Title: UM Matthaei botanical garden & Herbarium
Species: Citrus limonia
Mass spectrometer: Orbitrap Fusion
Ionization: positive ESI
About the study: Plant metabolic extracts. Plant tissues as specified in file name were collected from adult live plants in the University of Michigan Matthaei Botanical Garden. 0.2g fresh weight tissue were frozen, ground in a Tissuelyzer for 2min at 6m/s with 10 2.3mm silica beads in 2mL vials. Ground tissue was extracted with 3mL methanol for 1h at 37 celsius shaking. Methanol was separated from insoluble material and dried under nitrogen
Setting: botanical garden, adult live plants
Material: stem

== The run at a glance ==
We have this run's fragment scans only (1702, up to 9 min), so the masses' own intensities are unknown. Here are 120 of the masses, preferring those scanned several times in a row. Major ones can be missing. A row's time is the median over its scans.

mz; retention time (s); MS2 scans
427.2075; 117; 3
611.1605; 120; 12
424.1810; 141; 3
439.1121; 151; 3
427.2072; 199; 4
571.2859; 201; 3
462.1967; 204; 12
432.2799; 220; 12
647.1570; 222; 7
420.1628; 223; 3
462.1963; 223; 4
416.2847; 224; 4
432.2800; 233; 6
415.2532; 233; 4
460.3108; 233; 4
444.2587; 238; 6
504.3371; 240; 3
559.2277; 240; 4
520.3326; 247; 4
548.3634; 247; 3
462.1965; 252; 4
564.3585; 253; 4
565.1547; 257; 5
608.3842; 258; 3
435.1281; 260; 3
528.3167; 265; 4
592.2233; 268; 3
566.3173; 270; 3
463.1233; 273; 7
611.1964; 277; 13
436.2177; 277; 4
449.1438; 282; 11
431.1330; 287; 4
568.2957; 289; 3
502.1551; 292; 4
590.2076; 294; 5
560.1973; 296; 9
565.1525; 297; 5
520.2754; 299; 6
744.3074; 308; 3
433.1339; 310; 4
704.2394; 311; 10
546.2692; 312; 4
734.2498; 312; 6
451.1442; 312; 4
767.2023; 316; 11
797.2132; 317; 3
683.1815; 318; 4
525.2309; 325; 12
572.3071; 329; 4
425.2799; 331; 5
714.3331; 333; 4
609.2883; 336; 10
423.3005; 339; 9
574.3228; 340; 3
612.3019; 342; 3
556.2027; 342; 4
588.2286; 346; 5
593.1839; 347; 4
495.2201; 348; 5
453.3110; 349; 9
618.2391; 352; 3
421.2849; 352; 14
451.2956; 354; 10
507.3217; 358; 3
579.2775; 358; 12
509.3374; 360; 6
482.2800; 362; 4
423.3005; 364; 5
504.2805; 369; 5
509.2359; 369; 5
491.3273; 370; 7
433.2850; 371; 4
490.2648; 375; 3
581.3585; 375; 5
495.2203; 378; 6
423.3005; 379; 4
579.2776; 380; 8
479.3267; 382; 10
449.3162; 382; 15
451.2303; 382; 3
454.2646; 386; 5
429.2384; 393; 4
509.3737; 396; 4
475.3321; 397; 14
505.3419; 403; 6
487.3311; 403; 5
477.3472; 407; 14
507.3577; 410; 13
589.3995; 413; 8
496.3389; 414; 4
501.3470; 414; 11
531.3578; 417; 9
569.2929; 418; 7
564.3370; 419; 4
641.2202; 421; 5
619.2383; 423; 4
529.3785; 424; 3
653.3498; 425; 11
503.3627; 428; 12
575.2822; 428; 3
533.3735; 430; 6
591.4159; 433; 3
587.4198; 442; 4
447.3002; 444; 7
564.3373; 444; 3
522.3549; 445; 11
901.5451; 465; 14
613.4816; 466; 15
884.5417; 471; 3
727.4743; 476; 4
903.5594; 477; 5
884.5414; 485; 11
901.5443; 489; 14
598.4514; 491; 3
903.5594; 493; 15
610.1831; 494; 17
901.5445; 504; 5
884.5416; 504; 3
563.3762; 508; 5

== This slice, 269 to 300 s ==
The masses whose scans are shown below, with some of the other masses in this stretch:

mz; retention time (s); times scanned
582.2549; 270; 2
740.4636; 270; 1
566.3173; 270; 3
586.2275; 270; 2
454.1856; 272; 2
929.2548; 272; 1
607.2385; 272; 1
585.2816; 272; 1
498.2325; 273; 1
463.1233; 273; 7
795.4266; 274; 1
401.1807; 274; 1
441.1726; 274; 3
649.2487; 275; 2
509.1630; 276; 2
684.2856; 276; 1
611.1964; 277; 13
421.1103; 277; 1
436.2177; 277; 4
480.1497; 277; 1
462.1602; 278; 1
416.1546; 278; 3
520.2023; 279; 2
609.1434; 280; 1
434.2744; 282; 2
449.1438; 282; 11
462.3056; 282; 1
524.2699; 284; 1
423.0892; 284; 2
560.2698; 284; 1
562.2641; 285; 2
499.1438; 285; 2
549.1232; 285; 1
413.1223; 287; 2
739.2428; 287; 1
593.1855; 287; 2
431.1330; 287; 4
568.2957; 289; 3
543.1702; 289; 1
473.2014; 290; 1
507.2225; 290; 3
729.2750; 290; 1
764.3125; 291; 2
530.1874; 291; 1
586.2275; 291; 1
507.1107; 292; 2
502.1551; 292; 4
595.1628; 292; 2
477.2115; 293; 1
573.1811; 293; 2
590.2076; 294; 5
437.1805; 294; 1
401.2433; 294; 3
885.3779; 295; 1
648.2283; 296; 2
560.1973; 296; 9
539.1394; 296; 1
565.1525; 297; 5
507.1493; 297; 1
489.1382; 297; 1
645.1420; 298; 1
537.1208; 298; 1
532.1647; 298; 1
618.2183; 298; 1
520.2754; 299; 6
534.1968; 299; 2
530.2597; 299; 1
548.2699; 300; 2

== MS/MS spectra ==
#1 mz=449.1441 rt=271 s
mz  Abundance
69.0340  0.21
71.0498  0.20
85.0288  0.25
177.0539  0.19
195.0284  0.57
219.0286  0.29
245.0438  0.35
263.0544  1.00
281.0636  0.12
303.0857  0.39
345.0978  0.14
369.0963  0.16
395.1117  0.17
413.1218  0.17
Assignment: C22H25O10+; most likely C22H24O10 as [M+H]+. No structure assigned. Confidence 0.99. Likely class: Flavonoids.
Annotated peaks: 69.0340: C4H5O+; 71.0498: C4H7O+; 85.0288: C4H5O2+; 177.0539: C10H9O3+; 195.0284: C9H7O5+; 219.0286: C11H7O5+; 245.0438: C13H9O5+; 263.0544: C13H11O6+; 303.0857: C16H15O6+; 345.0978: C18H17O7+; 369.0963: C20H17O7+; 395.1117: C22H19O7+ loss of 3 H2O

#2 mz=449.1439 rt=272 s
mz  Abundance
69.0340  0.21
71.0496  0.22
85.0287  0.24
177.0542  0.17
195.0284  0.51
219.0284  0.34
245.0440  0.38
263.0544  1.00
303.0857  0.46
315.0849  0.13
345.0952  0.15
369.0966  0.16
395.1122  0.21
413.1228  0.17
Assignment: C22H25O10+; most likely C22H24O10 as [M+H]+. No structure assigned. Confidence 0.99. Likely class: Flavonoids.
Annotated peaks: 69.0340: C4H5O+; 71.0496: C4H7O+; 85.0287: C4H5O2+; 177.0542: C10H9O3+; 195.0284: C9H7O5+; 219.0284: C11H7O5+; 245.0440: C13H9O5+; 263.0544: C13H11O6+; 303.0857: C16H15O6+; 369.0966: C20H17O7+; 395.1122: C22H19O7+ loss of 3 H2O; 413.1228: C22H21O8+ loss of 2 H2O

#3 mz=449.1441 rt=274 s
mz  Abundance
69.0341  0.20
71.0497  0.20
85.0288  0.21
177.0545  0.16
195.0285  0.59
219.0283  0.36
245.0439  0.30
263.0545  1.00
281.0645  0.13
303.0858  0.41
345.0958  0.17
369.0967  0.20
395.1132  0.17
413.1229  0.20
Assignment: C22H25O10+; most likely C22H24O10 as [M+H]+. No structure assigned. Confidence 0.99. Likely class: Flavonoids.
Annotated peaks: 69.0341: C4H5O+; 71.0497: C4H7O+; 85.0288: C4H5O2+; 177.0545: C10H9O3+; 195.0285: C9H7O5+; 219.0283: C11H7O5+; 245.0439: C13H9O5+; 263.0545: C13H11O6+; 303.0858: C16H15O6+; 369.0967: C20H17O7+; 395.1132: C22H19O7+ loss of 3 H2O; 413.1229: C22H21O8+ loss of 2 H2O

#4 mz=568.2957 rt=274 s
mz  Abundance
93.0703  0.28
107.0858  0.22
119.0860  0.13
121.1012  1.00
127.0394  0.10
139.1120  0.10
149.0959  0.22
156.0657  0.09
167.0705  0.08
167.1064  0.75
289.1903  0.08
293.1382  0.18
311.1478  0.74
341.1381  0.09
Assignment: C25H46NO13+; most likely C25H42O13 as [M+NH4]+. No structure assigned. Confidence 0.95.
Annotated peaks: 93.0703: C7H9+; 107.0858: C8H11+; 119.0860: C9H11+; 121.1012: C9H13+; 127.0394: C6H7O3+; 139.1120: C9H15O+; 149.0959: C10H13O+; 156.0657: C7H10NO3+; 167.0705: C9H11O3+; 167.1064: C10H15O2+; 293.1382: C16H21O5+

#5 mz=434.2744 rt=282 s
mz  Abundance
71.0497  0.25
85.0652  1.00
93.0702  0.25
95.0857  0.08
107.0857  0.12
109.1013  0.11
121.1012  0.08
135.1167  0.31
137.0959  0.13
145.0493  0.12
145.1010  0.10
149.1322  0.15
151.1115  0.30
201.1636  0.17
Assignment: C21H40NO8+; most likely C21H36O8 as [M+NH4]+. No structure assigned. Confidence 0.99.
Annotated peaks: 71.0497: C4H7O+; 85.0652: C5H9O+; 93.0702: C7H9+; 95.0857: C7H11+; 107.0857: C8H11+; 109.1013: C8H13+; 121.1012: C9H13+; 135.1167: C10H15+; 137.0959: C9H13O+; 145.0493: C6H9O4+; 145.1010: C11H13+; 149.1322: C11H17+; 151.1115: C10H15O+; 201.1636: C15H21+

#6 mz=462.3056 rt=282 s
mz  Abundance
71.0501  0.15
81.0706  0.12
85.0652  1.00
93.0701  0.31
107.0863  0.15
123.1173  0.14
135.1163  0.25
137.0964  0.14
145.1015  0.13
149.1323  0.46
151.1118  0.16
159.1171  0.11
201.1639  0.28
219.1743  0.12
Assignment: C23H44NO8+; most likely C23H40O8 as [M+NH4]+. No structure assigned. Confidence 0.84.
Annotated peaks: 71.0501: C4H7O+; 81.0706: C6H9+; 85.0652: C5H9O+; 93.0701: C7H9+; 107.0863: C8H11+; 123.1173: C9H15+; 135.1163: C10H15+; 137.0964: C9H13O+; 145.1015: C11H13+; 149.1323: C11H17+; 151.1118: C10H15O+; 159.1171: C12H15+; 201.1639: C15H21+; 219.1743: C15H23O+

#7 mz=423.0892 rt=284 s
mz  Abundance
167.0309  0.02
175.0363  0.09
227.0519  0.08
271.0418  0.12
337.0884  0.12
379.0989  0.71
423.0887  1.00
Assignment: C17H20NaO11+; most likely C17H20O11 as [M+Na]+. No structure assigned.

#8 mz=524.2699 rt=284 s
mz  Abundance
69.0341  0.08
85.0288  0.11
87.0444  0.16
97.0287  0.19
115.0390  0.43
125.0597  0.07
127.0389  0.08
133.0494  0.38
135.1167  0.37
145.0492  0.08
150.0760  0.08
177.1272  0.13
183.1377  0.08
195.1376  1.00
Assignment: C23H42NO12+; most likely C23H38O12 as [M+NH4]+. No structure assigned. Confidence 0.98.
Chance of each structure for C23H38O12 [M+NH4]+: CCC=CCC1C(CC(=O)O)CCC1OC1OC(COC2OCC(O)(CO)C2O)C(O)C(O)C1O (in silico): 0.08; CCC=CCC1C(CC(=O)O)CCC1OC1OC(CO)C(O)C(O)C1OC1OCC(O)(CO)C1O (in silico): 0.04; none of these: 0.88
Annotated peaks: 69.0341: C4H5O+; 85.0288: C4H5O2+; 87.0444: C4H7O2+; 97.0287: C5H5O2+; 115.0390: C5H7O3+; 125.0597: C7H9O2+; 127.0389: C6H7O3+; 133.0494: C5H9O4+; 135.1167: C10H15+; 145.0492: C6H9O4+; 150.0760: C5H12NO4+; 177.1272: C12H17O+; 183.1377: C11H19O2+; 195.1376: C12H19O2+

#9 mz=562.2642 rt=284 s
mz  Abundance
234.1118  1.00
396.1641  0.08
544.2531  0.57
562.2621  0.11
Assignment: Ion formula probably C26H42NO12+. The selected precursor is its M+2 isotope peak. Confidence 0.82.

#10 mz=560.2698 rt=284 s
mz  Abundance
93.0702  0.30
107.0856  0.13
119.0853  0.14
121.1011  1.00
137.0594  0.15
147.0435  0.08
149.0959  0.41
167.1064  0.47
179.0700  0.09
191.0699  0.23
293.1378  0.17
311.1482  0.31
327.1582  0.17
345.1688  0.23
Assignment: C26H42NO12+; most likely C26H38O12 as [M+NH4]+. No structure assigned. Confidence 0.99.
Chance of each structure for C26H38O12 [M+NH4]+: C=CC(C)(O)CCC=C(C)C(=O)OCC1OC(OCC(O)C(O)c2ccc(O)c(OC)c2)C(O)C(O)C1O: 0.08; CC(=CCO)CCC=C(C)C(=O)OCC1OC(OC2OC=C(C(=O)O)C3CCC(C)(O)C23)C(O)C(O)C1O: 0.04; none of these: 0.88
Annotated peaks: 93.0702: C7H9+; 107.0856: C8H11+; 119.0853: C9H11+; 121.1011: C9H13+; 137.0594: C8H9O2+; 147.0435: C9H7O2+; 149.0959: C10H13O+; 167.1064: C10H15O2+; 179.0700: C10H11O3+; 191.0699: C11H11O3+; 293.1378: C16H21O5+; 311.1482: C16H23O6+

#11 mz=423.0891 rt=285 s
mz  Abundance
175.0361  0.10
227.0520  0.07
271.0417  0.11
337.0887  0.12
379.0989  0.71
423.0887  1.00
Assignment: C17H20NaO11+; most likely C17H20O11 as [M+Na]+. No structure assigned.

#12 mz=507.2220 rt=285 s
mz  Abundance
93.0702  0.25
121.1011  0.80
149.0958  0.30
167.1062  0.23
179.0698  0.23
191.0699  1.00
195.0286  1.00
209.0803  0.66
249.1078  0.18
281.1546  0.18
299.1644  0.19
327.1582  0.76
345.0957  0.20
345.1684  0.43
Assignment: The ion is C26H35O10+. Confidence 0.99.
Annotated peaks: 93.0702: C7H9+; 121.1011: C9H13+; 149.0958: C10H13O+; 167.1062: C10H15O2+; 179.0698: C10H11O3+; 191.0699: C11H11O3+; 195.0286: C9H7O5+; 209.0803: C11H13O4+; 281.1546: C19H21O2+; 299.1644: C19H23O3+

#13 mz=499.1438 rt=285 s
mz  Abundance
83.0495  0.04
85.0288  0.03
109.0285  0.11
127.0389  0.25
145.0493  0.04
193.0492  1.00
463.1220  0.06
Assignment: C22H27O13+; most likely C22H26O13 as [M+H]+. No structure assigned. Confidence 0.96. Likely class: Coumarins and derivatives.
Chance of each structure for C22H26O13 [M+H]+: COc1cc2ccc(=O)oc2cc1OC1OC(COC(=O)CC(C)(O)CC(=O)O)C(O)C(O)C1O: 0.43; COc1cc2oc(=O)ccc2cc1OC1OC(COC(=O)CC(C)(O)CC(=O)O)C(O)C(O)C1O (in silico): 0.04; none of these: 0.53
Annotated peaks: 83.0495: C5H7O+; 109.0285: C6H5O2+; 127.0389: C6H7O3+; 193.0492: C10H9O4+

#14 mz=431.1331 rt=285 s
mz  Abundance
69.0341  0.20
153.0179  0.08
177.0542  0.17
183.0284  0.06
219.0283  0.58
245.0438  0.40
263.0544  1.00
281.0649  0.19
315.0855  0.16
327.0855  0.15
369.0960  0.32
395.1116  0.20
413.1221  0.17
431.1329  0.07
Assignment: This mass peaks at the same time as that of scan 1, and the two masses fit one molecule, C22H24O10, as [M+H]+ there and [M+H-H2O]+ here. That would make the ion C22H23O9+.
Annotated peaks: 69.0341: C4H5O+; 153.0179: C7H5O4+; 177.0542: C10H9O3+; 183.0284: C8H7O5+; 219.0283: C11H7O5+; 245.0438: C13H9O5+; 263.0544: C13H11O6+; 281.0649: C13H13O7+; 327.0855: C18H15O6+; 369.0960: C20H17O7+ loss of C2H6O2; 395.1116: C22H19O7+ loss of 2 H2O; 413.1221: C22H21O8+ loss of H2O; 431.1329: precursor

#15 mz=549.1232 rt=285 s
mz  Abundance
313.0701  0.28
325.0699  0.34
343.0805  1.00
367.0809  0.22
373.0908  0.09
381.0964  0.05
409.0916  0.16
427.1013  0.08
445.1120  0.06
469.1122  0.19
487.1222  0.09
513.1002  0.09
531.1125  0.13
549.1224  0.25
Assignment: C25H25O14+; most likely C25H24O14 as [M+H]+. No structure assigned. Confidence 0.99. Likely class: Flavonoids.
Annotated peaks: 313.0701: C17H13O6+; 325.0699: C18H13O6+; 343.0805: C18H15O7+; 367.0809: C20H15O7+; 381.0964: C21H17O7+; 409.0916: C22H17O8+; 427.1013: C22H19O9+; 445.1120: C22H21O10+; 469.1122: C24H21O10+ loss of CH4O4; 531.1125: C25H23O13+ loss of H2O; 549.1224: precursor

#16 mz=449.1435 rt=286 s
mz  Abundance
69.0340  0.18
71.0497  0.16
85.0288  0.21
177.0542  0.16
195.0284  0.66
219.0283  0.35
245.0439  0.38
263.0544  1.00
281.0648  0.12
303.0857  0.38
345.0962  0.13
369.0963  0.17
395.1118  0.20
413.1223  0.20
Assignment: The ion is C22H25O10+. Confidence 1.00. Likely class: Flavonoids.
Annotated peaks: 69.0340: C4H5O+; 71.0497: C4H7O+; 85.0288: C4H5O2+; 177.0542: C10H9O3+; 195.0284: C9H7O5+; 219.0283: C11H7O5+; 245.0439: C13H9O5+; 263.0544: C13H11O6+; 303.0857: C16H15O6+; 345.0962: C18H17O7+; 369.0963: C20H17O7+; 395.1118: C22H19O7+ loss of 3 H2O; 413.1223: C22H21O8+ loss of 2 H2O

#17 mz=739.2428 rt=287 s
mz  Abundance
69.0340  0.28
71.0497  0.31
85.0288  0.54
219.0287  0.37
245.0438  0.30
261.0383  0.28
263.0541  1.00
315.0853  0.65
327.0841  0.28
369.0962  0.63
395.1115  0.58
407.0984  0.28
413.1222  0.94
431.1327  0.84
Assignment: Ion formula probably C34H43O18+. Confidence 0.76.
Annotated peaks: 69.0340: C4H5O+; 71.0497: C4H7O+; 85.0288: C4H5O2+; 219.0287: C11H7O5+; 245.0438: C13H9O5+; 369.0962: C20H17O7+; 407.0984: C19H19O10+; 413.1222: C22H21O8+; 431.1327: C22H23O9+

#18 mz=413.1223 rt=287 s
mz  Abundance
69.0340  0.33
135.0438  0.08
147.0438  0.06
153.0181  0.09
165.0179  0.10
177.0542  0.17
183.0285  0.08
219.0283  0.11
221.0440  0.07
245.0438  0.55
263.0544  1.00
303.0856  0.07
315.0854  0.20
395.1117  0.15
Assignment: This mass peaks at the same time as that of scan 1, and together they fit one molecule, C22H24O10, as [M+H]+ there and [M+H-2H2O]+ here. That would make the ion C22H21O8+.
Annotated peaks: 69.0340: C4H5O+; 135.0438: C8H7O2+; 147.0438: C9H7O2+; 153.0181: C7H5O4+; 165.0179: C8H5O4+; 177.0542: C10H9O3+; 183.0285: C8H7O5+; 219.0283: C11H7O5+; 221.0440: C11H9O5+; 245.0438: C13H9O5+; 263.0544: C13H11O6+; 395.1117: C22H19O7+ loss of H2O

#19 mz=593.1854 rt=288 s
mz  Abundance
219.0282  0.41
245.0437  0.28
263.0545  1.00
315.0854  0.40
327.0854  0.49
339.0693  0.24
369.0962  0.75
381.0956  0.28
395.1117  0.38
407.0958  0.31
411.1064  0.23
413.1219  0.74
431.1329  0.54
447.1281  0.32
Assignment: C28H33O14+; most likely C28H32O14 as [M+H]+. No structure assigned. Confidence 0.75.
Annotated peaks: 219.0282: C11H7O5+; 245.0437: C13H9O5+; 263.0545: C13H11O6+; 369.0962: C20H17O7+; 395.1117: C22H19O7+; 431.1329: C22H23O9+; 447.1281: C22H23O10+

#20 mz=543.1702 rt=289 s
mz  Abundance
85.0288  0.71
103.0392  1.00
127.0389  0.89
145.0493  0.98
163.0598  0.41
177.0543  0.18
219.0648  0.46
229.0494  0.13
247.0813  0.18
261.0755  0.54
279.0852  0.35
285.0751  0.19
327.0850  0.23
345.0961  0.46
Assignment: C24H31O14+; most likely C24H30O14 as [M+H]+. No structure assigned. Confidence 0.74.
Chance of each structure for C24H30O14 [M+H]+: COc1c(CCC(=O)O)c(OC2OC(COC(=O)CC(C)(O)CC(=O)O)C(O)C(O)C2O)cc2occc12: 0.14; none of these: 0.86
Annotated peaks: 85.0288: C4H5O2+; 103.0392: C4H7O3+; 127.0389: C6H7O3+; 145.0493: C6H9O4+; 163.0598: C6H11O5+; 177.0543: C10H9O3+; 219.0648: C12H11O4+; 229.0494: C13H9O4+; 247.0813: C10H15O7+; 261.0755: C14H13O5+; 285.0751: C16H13O5+; 345.0961: C18H17O7+

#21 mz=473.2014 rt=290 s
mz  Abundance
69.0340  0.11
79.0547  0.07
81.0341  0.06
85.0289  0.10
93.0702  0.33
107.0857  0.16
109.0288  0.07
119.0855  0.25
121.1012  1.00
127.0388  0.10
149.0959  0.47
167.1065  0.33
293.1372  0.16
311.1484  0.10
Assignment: The ion is C22H33O11+. Confidence 0.97.
Annotated peaks: 69.0340: C4H5O+; 79.0547: C6H7+; 81.0341: C5H5O+; 85.0289: C4H5O2+; 93.0702: C7H9+; 107.0857: C8H11+; 109.0288: C6H5O2+; 119.0855: C9H11+; 121.1012: C9H13+; 127.0388: C6H7O3+; 149.0959: C10H13O+; 167.1065: C10H15O2+; 311.1484: C16H23O6+

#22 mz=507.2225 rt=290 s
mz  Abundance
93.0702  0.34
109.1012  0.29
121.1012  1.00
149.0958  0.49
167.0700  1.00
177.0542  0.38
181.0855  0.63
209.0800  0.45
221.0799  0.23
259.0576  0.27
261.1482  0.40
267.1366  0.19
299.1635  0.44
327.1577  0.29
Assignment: Ion formula probably C26H35O10+. Confidence 0.83.
Annotated peaks: 93.0702: C7H9+; 109.1012: C8H13+; 121.1012: C9H13+; 149.0958: C10H13O+; 167.0700: C9H11O3+; 177.0542: C10H9O3+; 181.0855: C10H13O3+; 261.1482: C16H21O3+; 299.1635: C19H23O3+

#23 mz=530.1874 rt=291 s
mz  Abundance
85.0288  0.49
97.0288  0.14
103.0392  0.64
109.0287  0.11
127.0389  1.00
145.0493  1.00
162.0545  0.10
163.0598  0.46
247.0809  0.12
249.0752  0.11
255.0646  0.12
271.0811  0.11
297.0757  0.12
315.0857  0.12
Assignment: By mass alone: 127.0389 C6H7O3+, 109.0287 C6H5O2+, 103.0392 C4H7O3+, 97.0288 C5H5O2+, 85.0288 C4H5O2+.

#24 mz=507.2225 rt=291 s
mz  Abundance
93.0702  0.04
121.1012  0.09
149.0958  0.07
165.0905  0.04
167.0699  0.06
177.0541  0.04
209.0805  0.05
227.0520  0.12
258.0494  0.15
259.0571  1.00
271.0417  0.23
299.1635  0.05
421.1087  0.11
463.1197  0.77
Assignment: Ion formula probably C26H35O10+. This scan alone may not settle the call.

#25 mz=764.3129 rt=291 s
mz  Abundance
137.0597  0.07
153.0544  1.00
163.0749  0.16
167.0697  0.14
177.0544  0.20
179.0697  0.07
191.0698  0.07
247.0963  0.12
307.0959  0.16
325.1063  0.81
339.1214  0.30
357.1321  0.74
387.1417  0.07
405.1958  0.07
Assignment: C37H50NO16+; most likely C37H46O16 as [M+NH4]+. No structure assigned.

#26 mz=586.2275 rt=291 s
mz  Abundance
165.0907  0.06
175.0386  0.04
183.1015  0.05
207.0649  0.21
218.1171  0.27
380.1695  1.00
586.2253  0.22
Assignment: Tentative formulas, best first: C30H36NO11+, score 0.83. If C30H36NO11+: peaks explained: 380.1695 C19H26NO7+, 218.1171 C13H16NO2+, 207.0649 C11H11O4+, 183.1015 C10H15O3+, 175.0386 C10H7O3+, 165.0907 C10H13O2+.

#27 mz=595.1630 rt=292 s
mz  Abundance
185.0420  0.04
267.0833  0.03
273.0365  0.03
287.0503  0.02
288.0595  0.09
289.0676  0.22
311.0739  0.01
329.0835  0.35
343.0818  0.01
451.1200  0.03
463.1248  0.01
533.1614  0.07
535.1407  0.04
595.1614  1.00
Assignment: C25H32NaO15+; most likely C25H32O15 as [M+Na]+. No structure assigned. Confidence 0.99. Likely class: Saccharolipids.
Chance of each structure for C25H32O15 [M+Na]+: COc1c(CCC(=O)O)c(OC2OC(COC(=O)CC(C)(O)CC(=O)O)C(O)C(O)C2O)c(OC)c2occc12 (in silico): 0.11; none of these: 0.89
Annotated peaks: 185.0420: C6H10NaO5+; 267.0833: C11H16NaO6+; 273.0365: C12H10NaO6+; 289.0676: C13H14NaO6+; 329.0835: C12H18NaO9+; 451.1200: C19H24NaO11+; 595.1614: precursor

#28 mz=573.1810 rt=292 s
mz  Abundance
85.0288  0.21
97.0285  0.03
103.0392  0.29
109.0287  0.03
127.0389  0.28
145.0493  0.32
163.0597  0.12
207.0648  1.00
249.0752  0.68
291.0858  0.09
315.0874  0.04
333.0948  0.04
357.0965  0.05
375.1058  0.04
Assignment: C25H33O15+; most likely C25H32O15 as [M+H]+. No structure assigned. Confidence 0.85.
Annotated peaks: 85.0288: C4H5O2+; 103.0392: C4H7O3+; 127.0389: C6H7O3+; 145.0493: C6H9O4+; 163.0597: C6H11O5+; 207.0648: C11H11O4+; 249.0752: C13H13O5+; 291.0858: C15H15O6+

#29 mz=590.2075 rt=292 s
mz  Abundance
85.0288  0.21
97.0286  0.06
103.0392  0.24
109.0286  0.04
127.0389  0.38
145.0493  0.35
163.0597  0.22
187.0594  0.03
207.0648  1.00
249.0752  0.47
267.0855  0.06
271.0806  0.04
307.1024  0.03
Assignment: Elutes with scan 28, and the two masses fit one molecule, C25H32O15, as [M+H]+ there and [M+NH4]+ here. The ion is then C25H36NO15+.
Annotated peaks: 85.0288: C4H5O2+; 97.0286: C5H5O2+; 103.0392: C4H7O3+; 109.0286: C6H5O2+; 127.0389: C6H7O3+; 145.0493: C6H9O4+; 163.0597: C6H11O5+; 207.0648: C11H11O4+; 249.0752: C13H13O5+

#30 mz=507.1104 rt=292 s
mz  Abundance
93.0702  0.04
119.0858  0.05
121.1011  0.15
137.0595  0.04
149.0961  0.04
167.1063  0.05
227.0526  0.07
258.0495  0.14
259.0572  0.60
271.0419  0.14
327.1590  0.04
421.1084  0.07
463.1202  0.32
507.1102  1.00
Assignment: C21H24NaO13+; most likely C21H24O13 as [M+Na]+. No structure assigned. Confidence 0.97.
Annotated peaks: 93.0702: C7H9+; 119.0858: C9H11+; 121.1011: C9H13+; 137.0595: C8H9O2+; 149.0961: C10H13O+; 167.1063: C10H15O2+; 227.0526: C8H12NaO6+; 258.0495: C12H11NaO5+•; 259.0572: C12H12NaO5+; 271.0419: C9H12NaO8+; 463.1202: C20H24NaO11+ loss of CO2; 507.1102: precursor

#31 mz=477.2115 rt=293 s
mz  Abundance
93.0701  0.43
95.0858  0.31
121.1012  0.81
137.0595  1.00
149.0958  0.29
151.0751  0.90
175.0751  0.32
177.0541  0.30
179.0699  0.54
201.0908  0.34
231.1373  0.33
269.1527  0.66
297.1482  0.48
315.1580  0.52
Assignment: The ion is C25H33O9+. Confidence 0.98.
Annotated peaks: 93.0701: C7H9+; 95.0858: C7H11+; 121.1012: C9H13+; 137.0595: C8H9O2+; 149.0958: C10H13O+; 151.0751: C9H11O2+; 175.0751: C11H11O2+; 177.0541: C10H9O3+; 179.0699: C10H11O3+; 201.0908: C13H13O2+; 231.1373: C15H19O2+; 297.1482: C19H21O3+

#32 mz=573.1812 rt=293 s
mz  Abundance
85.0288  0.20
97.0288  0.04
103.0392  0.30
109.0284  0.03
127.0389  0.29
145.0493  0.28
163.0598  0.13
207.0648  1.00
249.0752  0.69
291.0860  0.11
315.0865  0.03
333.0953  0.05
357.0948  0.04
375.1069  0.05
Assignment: C25H33O15+; most likely C25H32O15 as [M+H]+. No structure assigned. Confidence 0.85.
Annotated peaks: 85.0288: C4H5O2+; 97.0288: C5H5O2+; 103.0392: C4H7O3+; 127.0389: C6H7O3+; 145.0493: C6H9O4+; 163.0598: C6H11O5+; 207.0648: C11H11O4+; 249.0752: C13H13O5+; 291.0860: C15H15O6+; 375.1069: C19H19O8+

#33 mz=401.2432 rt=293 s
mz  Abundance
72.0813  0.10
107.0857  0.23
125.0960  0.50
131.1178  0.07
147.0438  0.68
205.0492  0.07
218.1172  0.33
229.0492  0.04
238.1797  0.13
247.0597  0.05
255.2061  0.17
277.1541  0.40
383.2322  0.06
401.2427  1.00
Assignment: The ion is C23H33N2O4+. Confidence 0.94.
Annotated peaks: 72.0813: C4H10N+; 107.0857: C8H11+; 125.0960: C8H13O+; 131.1178: C6H15N2O+; 147.0438: C9H7O2+; 205.0492: C11H9O4+; 218.1172: C13H16NO2+; 229.0492: C13H9O4+; 238.1797: C14H24NO2+; 255.2061: C14H27N2O2+; 277.1541: C15H21N2O3+; 383.2322: C23H31N2O3+ loss of H2O; 401.2427: precursor

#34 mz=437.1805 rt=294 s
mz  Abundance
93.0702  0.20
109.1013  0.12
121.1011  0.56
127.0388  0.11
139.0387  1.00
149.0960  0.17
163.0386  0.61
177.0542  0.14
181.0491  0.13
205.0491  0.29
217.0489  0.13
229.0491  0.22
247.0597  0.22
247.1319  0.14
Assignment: Ion formula probably C22H29O9+. Confidence 0.69.
Annotated peaks: 93.0702: C7H9+; 109.1013: C8H13+; 121.1011: C9H13+; 127.0388: C6H7O3+; 139.0387: C7H7O3+; 149.0960: C10H13O+; 163.0386: C9H7O3+; 177.0542: C10H9O3+; 181.0491: C9H9O4+; 205.0491: C11H9O4+; 217.0489: C12H9O4+; 229.0491: C13H9O4+; 247.0597: C13H11O5+

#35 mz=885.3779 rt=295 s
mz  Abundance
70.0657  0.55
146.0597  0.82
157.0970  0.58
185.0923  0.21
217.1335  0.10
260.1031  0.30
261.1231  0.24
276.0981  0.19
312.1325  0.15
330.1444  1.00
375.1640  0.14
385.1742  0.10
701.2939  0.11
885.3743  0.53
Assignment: By mass alone: 157.0970 C7H13N2O2+, 70.0657 C4H8N+.

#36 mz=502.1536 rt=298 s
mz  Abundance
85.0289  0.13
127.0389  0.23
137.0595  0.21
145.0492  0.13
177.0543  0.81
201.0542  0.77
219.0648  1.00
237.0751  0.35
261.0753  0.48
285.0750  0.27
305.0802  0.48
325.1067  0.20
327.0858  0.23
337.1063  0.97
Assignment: Elutes with scan 30, and the two masses fit one molecule, C21H24O13, as [M+Na]+ there and [M+NH4]+ here. That would make the ion C21H28NO13+.
Annotated peaks: 85.0289: C4H5O2+; 127.0389: C6H7O3+; 137.0595: C8H9O2+; 145.0492: C6H9O4+; 177.0543: C10H9O3+; 201.0542: C12H9O3+; 219.0648: C12H11O4+; 237.0751: C12H13O5+; 261.0753: C14H13O5+; 305.0802: C19H13O4+; 325.1067: C19H17O5+; 327.0858: C18H15O6+; 337.1063: C20H17O5+

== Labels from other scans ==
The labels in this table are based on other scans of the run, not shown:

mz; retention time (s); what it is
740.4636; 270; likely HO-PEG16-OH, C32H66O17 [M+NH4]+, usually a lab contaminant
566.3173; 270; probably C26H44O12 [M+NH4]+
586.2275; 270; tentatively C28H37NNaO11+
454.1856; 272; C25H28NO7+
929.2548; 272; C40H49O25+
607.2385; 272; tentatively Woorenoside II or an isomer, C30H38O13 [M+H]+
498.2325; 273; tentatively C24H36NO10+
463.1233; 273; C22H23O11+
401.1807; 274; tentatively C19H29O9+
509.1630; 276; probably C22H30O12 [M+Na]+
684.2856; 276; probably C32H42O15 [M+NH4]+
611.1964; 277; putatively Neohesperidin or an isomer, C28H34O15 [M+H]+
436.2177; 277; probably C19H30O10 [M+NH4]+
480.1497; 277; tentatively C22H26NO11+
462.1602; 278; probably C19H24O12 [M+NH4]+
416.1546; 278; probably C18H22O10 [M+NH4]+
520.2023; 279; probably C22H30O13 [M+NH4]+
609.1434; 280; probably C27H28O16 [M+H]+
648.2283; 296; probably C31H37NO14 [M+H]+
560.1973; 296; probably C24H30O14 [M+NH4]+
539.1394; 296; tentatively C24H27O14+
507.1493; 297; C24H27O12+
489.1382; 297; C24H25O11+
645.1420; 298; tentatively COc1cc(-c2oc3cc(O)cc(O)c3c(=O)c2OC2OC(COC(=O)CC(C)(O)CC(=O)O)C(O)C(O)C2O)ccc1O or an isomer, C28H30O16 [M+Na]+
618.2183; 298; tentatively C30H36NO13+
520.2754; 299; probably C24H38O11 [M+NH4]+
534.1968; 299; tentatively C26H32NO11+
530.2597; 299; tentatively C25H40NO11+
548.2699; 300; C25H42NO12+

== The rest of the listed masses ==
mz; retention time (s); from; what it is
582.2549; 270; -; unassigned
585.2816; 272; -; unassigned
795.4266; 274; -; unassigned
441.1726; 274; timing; probably [M+Na]+ of the molecule that gives 436.2177 (C19H30O10)
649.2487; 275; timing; probably [M+H-H2O]+ of the molecule that gives 684.2856 (C32H42O15)
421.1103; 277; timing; probably [M+Na]+ of the molecule that gives 416.1546 (C18H22O10)
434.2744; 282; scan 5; probably C21H36O8 [M+NH4]+
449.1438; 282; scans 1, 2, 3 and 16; probably C22H24O10 [M+H]+
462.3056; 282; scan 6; probably C23H40O8 [M+NH4]+
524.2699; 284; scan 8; probably C23H38O12 [M+NH4]+
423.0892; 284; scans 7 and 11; probably C17H20O11 [M+Na]+
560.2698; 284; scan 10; probably C26H38O12 [M+NH4]+
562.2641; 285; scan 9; perhaps an isotope peak of C26H42NO12+
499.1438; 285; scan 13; probably C22H26O13 [M+H]+
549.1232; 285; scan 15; probably C25H24O14 [M+H]+
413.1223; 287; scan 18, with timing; probably [M+H-2H2O]+ of the molecule that gives 449.1438 (C22H24O10)
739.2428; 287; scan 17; tentatively C34H43O18+
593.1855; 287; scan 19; probably C28H32O14 [M+H]+
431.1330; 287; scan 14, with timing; probably [M+H-H2O]+ of the molecule that gives 449.1438 (C22H24O10)
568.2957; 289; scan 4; probably C25H42O13 [M+NH4]+
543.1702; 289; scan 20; probably C24H30O14 [M+H]+
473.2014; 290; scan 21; C22H33O11+
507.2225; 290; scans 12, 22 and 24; C26H35O10+
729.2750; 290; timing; probably [M+H-H2O]+ of the molecule that gives 764.3125 (C37H46O16)
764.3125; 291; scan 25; probably C37H46O16 [M+NH4]+
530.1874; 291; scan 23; unassigned
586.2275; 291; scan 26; unassigned
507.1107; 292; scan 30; probably C21H24O13 [M+Na]+
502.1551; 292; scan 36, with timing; probably [M+NH4]+ of the molecule that gives 507.1107 (C21H24O13)
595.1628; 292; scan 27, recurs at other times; probably C25H32O15 [M+Na]+ (perhaps background, or a peak's tail)
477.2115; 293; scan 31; C25H33O9+
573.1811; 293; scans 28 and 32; probably C25H32O15 [M+H]+
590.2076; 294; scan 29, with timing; probably [M+NH4]+ of the molecule that gives 573.1811 (C25H32O15)
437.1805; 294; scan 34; tentatively C22H29O9+
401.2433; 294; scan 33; C23H33N2O4+
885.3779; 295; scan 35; unassigned
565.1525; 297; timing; probably [M+Na]+ of the molecule that gives 560.1973 (C24H30O14)
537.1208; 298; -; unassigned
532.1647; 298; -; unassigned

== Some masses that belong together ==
- At 276 s, 2 masses probably come from one molecule, C32H42O15: 684.2856 [M+NH4]+ and 649.2487 [M+H-H2O]+.
- At 277 s, 2 masses probably come from one molecule, C19H30O10: 436.2177 [M+NH4]+ and 441.1726 [M+Na]+.
- At 278 s, 2 masses probably come from one molecule, C18H22O10: 416.1546 [M+NH4]+ and 421.1103 [M+Na]+.
- At 282 s, 3 masses probably come from one molecule, C22H24O10: 449.1438 [M+H]+, 431.1330 [M+H-H2O]+ and 413.1223 [M+H-2H2O]+.
- At 291 s, 2 masses probably come from one molecule, C37H46O16: 764.3125 [M+NH4]+ and 729.2750 [M+H-H2O]+.
- At 292 s, 2 masses probably come from one molecule, C21H24O13: 507.1107 [M+Na]+ and 502.1551 [M+NH4]+.
- At 293 s, 2 masses probably come from one molecule, C25H32O15: 573.1811 [M+H]+ and 590.2076 [M+NH4]+.
- At 296 s, 2 masses probably come from one molecule, C24H30O14: 560.1973 [M+NH4]+ and 565.1525 [M+Na]+.